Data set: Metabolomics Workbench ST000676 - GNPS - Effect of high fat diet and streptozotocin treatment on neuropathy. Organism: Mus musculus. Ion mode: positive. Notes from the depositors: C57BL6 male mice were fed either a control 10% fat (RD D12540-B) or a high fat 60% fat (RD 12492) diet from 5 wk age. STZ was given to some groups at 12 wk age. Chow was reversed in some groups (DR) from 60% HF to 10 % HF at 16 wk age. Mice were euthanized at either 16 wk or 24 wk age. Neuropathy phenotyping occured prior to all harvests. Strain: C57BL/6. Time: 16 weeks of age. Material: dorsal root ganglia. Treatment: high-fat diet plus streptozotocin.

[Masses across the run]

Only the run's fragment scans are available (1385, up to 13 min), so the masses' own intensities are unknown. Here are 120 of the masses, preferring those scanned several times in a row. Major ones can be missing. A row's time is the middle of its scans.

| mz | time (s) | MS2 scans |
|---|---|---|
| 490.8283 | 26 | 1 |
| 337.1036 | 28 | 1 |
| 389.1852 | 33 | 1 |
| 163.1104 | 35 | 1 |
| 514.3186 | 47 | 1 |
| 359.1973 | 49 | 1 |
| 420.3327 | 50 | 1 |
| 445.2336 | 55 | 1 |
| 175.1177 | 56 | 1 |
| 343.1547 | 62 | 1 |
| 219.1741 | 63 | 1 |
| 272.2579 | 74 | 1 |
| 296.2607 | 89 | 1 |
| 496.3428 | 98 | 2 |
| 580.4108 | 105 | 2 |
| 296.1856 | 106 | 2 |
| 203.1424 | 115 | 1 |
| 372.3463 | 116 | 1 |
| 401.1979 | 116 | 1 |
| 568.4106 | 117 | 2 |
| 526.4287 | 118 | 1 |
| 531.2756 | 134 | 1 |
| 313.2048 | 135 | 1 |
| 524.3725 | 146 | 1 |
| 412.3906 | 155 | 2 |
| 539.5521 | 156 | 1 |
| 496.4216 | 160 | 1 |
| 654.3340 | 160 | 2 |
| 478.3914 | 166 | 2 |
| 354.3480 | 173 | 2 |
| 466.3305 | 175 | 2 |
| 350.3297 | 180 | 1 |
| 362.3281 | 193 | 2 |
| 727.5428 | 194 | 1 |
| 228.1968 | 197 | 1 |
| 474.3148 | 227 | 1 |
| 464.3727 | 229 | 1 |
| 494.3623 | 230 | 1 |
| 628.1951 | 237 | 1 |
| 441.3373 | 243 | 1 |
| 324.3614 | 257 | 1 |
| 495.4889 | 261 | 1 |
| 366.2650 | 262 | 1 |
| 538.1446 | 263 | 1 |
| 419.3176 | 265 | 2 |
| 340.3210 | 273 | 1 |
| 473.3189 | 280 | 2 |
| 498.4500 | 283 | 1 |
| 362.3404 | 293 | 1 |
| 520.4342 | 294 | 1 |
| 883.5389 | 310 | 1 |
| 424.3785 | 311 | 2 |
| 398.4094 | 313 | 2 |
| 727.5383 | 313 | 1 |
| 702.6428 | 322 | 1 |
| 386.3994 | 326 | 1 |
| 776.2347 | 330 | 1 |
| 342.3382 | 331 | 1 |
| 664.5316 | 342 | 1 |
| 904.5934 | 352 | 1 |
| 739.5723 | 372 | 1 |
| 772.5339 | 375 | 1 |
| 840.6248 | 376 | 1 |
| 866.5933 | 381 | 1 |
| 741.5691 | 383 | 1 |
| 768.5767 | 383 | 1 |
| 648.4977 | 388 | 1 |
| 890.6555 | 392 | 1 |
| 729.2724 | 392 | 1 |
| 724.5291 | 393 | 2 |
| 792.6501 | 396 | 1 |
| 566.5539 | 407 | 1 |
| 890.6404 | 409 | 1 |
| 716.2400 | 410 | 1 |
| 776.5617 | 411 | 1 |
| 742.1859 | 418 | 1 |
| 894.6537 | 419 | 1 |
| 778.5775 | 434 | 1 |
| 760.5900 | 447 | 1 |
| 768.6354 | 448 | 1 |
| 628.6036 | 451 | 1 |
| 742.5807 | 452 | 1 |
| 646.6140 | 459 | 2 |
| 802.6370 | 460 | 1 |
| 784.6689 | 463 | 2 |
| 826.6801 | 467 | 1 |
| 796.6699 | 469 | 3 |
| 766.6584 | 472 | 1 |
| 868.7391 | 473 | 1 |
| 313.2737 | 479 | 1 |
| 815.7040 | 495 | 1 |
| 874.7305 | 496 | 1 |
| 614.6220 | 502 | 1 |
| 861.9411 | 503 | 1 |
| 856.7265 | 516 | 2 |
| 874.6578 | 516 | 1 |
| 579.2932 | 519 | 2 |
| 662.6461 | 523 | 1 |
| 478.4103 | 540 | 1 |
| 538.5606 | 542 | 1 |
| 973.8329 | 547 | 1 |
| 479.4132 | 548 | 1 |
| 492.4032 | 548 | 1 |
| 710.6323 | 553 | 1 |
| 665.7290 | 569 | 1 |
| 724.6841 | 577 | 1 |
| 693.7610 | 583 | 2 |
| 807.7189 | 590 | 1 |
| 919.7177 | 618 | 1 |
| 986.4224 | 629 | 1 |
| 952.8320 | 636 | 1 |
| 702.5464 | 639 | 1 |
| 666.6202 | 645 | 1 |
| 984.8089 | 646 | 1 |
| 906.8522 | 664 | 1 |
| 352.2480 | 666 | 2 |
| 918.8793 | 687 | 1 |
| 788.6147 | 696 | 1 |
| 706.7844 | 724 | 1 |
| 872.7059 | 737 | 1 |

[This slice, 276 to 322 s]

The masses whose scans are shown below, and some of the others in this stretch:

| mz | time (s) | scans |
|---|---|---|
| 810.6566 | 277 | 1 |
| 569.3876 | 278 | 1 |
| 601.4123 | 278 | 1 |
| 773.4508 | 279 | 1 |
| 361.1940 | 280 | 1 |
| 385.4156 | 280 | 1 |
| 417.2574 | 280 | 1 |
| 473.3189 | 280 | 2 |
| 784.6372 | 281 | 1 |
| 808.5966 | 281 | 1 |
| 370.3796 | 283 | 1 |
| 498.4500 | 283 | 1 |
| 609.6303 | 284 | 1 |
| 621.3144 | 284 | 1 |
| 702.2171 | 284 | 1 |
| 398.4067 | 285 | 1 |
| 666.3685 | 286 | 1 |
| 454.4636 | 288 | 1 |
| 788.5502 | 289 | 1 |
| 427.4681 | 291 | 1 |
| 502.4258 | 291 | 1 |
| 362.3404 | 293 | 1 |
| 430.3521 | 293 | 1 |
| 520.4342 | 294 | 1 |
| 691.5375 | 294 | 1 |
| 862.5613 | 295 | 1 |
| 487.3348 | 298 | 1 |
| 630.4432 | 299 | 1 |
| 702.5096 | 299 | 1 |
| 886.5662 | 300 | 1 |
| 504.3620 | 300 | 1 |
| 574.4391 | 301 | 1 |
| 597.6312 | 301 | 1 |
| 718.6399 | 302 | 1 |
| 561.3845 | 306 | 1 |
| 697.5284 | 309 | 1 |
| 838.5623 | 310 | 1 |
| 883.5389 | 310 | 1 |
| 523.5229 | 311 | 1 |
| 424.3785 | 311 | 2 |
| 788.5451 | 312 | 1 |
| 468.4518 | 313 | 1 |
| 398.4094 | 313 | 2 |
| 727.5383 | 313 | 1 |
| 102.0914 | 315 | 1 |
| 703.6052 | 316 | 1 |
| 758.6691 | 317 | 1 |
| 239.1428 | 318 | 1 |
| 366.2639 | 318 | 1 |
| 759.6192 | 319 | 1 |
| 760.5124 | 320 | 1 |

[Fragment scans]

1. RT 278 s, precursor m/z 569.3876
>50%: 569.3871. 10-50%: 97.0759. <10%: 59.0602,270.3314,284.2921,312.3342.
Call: Low-mass fragments fit 97.0759 C5H9N2+, 59.0602 C2H7N2+. No formula scored well. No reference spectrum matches.

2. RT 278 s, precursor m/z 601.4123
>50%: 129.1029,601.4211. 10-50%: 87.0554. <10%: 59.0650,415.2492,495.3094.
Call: Low-mass fragments fit 129.1029 C6H13N2O+, 87.0554 C3H7N2O+. No formula scored well. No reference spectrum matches.

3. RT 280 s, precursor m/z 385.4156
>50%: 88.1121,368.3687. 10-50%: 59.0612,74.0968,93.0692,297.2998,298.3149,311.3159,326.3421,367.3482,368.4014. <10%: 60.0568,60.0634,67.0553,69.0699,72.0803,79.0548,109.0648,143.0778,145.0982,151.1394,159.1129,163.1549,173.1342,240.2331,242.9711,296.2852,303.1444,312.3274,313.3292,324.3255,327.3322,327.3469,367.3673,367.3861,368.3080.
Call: Losses from the precursor: C3H9N to 326.3421. Low-mass fragments fit 93.0692 C7H9+, 88.1121 C5H14N+, 79.0548 C6H7+, 74.0968 C4H12N+, 59.0612 C2H7N2+. No formula scored well. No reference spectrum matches.

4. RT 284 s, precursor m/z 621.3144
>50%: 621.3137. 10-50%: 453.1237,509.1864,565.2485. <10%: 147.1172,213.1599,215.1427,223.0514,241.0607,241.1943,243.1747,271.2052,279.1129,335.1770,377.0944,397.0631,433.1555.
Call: Assigned ions: 565.2485 C29H43O7P2+, 509.1864 C25H35O7P2+, 453.1237 C21H27O7P2+, 335.1770 C19H28O3P+, 271.2052 C19H27O+, 223.0514 C11H12O3P+. C33H51O7P2+; most likely C33H50O7P2 as [M+H]+. No structure assigned. Class: Benzene and substituted derivatives.

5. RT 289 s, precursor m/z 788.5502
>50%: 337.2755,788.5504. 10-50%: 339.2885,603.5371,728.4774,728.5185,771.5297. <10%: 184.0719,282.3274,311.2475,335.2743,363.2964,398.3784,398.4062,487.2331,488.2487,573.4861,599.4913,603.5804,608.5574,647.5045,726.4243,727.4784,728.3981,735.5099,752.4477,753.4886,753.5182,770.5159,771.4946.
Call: Assigned product ions: 728.5185 C40H75NO8P+, 603.5371 C39H71O4+, 339.2885 C21H39O3+. Fragments are those of a phosphatidylserine. Mass fits PS 36:2, C42H78NO10P, as [M+H]+. Only the total of carbons and double bonds is known.

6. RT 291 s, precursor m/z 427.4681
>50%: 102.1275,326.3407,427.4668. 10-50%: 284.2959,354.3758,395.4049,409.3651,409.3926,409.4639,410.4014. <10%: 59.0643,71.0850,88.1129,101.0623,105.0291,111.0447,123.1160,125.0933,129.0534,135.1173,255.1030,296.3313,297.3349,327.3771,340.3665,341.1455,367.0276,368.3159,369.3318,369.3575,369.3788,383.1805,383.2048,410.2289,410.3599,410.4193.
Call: Low-mass fragments fit 102.1275 C6H16N+, 88.1129 C5H14N+. No formula scored well. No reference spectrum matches.

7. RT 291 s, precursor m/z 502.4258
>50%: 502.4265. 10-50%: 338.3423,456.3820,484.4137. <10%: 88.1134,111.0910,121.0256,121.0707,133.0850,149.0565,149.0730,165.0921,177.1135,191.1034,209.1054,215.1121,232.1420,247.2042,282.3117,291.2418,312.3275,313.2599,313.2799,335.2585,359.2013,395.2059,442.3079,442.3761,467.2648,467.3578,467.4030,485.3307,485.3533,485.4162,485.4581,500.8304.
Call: Losses from the precursor: H2O to 484.4137, C2H6O to 456.3820. Best ion formula, uncertain: C32H56NO3+. This scan alone may not settle the call.

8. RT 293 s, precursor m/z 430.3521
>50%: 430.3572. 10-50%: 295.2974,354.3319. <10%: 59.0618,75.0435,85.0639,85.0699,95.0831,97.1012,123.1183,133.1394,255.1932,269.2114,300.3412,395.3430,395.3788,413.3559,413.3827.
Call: Low-mass fragments fit 97.1012 C7H13+, 75.0435 C3H7O2+. No formula scored well. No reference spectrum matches.

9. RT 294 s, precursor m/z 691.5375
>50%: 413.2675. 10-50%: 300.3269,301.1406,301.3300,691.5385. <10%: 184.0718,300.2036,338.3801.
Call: Ranked ion formulas (unconfirmed): C37H76N2O7P+ 0.09. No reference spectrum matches.

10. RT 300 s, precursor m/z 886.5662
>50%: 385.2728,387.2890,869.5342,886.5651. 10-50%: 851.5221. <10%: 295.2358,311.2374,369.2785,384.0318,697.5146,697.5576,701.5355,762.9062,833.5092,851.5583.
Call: Losses from the precursor: NH3 to 869.5342, H2O + NH3 to 851.5221. No formula scored well. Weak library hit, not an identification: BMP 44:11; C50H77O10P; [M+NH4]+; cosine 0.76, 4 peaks.

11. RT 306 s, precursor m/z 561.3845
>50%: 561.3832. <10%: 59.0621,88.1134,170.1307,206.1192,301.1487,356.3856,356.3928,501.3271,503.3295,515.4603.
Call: Best ion formula, uncertain: C32H54N2O4P+. This ion alone may not settle the call.

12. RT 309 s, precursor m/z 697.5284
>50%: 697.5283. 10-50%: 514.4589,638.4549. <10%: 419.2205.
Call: Lipid SM 32:1;O2 (C37H75N2O6P, [M+Na]+); chains and positions are not fixed.

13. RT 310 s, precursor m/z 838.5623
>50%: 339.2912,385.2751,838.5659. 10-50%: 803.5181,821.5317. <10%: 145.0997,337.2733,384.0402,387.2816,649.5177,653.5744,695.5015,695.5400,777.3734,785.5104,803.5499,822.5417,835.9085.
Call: Losses from the precursor: NH3 to 821.5317. No formula scored well. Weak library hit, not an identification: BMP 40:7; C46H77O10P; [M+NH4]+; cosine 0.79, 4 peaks.

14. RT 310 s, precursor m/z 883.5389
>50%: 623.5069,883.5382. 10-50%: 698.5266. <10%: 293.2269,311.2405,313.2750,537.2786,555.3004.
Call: Peaks explained: 623.5069 C34H71O9+, 313.2750 C19H37O3+. C47H80O13P+; most likely C47H79O13P as [M+H]+. No structure assigned.

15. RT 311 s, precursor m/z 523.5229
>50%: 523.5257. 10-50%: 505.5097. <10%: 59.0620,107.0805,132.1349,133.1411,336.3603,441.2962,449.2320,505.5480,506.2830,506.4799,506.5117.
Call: Losses from the precursor: H2O to 505.5097. Ranked ion formulas (unconfirmed): C33H67N2O2+ 0.64. The first would be C33H66N2O2 as [M+H]+. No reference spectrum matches.

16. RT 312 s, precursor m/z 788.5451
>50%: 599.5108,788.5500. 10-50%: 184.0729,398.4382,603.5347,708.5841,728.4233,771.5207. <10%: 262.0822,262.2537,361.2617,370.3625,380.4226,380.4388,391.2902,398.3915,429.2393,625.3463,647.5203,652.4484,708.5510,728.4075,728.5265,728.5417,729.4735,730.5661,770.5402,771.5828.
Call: Fragments are those of a phosphatidylserine. Mass fits PS 36:2, C42H78NO10P, as [M+H]+.

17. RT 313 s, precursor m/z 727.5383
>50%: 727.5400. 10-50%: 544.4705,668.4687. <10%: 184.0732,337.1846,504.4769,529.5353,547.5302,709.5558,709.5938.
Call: Best ion formula, uncertain: C38H77N2NaO7P+.

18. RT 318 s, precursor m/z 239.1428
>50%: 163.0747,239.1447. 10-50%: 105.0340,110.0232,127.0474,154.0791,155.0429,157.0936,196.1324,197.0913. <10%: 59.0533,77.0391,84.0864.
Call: Low-mass fragments fit 77.0391 C6H5+. No formula scored well. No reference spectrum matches.

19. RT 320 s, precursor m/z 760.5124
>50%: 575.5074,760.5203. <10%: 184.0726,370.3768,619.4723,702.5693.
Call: Level 3: PS 34:2 | C40H74NO10P | [M+H]+. Sum composition; the individual chains are not resolved.

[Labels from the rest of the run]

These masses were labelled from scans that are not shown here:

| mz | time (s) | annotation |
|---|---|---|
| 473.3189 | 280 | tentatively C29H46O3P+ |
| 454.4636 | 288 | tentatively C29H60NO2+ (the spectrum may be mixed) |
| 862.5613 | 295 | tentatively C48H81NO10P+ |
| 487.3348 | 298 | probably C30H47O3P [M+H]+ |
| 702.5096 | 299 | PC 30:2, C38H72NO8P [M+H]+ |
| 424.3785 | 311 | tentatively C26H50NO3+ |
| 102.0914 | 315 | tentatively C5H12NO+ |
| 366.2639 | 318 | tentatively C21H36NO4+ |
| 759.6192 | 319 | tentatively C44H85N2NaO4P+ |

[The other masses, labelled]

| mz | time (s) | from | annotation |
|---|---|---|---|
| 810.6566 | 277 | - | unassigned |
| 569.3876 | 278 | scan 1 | unassigned |
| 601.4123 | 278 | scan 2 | unassigned |
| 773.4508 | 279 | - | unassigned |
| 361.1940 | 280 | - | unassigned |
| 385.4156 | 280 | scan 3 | unassigned |
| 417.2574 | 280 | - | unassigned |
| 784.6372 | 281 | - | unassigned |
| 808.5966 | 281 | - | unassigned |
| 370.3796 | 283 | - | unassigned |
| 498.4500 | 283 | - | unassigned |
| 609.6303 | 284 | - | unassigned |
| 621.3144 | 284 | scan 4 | probably C33H50O7P2 [M+H]+ |
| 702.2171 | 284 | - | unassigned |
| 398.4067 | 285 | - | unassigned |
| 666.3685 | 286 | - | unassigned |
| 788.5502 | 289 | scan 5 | PS 36:2, C42H78NO10P [M+H]+ |
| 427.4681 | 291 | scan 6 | unassigned |
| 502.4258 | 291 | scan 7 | tentatively C32H56NO3+ |
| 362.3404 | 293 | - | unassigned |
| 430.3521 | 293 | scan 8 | unassigned |
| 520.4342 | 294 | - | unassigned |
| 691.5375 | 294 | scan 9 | unassigned |
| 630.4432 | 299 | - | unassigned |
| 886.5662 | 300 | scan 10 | unassigned |
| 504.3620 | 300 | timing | probably [M+NH4]+ of the molecule that gives 487.3348 (C30H47O3P) |
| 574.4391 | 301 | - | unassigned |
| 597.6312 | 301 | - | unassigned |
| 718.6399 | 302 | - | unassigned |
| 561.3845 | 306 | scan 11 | tentatively C32H54N2O4P+ |
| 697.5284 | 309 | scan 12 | SM 32:1;O2, C37H75N2O6P [M+Na]+ |
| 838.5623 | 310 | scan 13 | unassigned |
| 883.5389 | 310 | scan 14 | probably C47H79O13P [M+H]+ |
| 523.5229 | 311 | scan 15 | unassigned |
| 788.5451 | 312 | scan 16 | PS 36:2, C42H78NO10P [M+H]+ |
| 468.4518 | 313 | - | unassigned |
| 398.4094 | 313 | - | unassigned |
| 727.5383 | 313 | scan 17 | tentatively C38H77N2NaO7P+ |
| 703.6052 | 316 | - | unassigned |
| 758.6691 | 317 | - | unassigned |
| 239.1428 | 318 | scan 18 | unassigned |
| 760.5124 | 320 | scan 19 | PS 34:2, C40H74NO10P [M+H]+ |

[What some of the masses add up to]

- At 298 s, 2 masses probably come from one molecule, C30H47O3P: 487.3348 [M+H]+ and 504.3620 [M+NH4]+.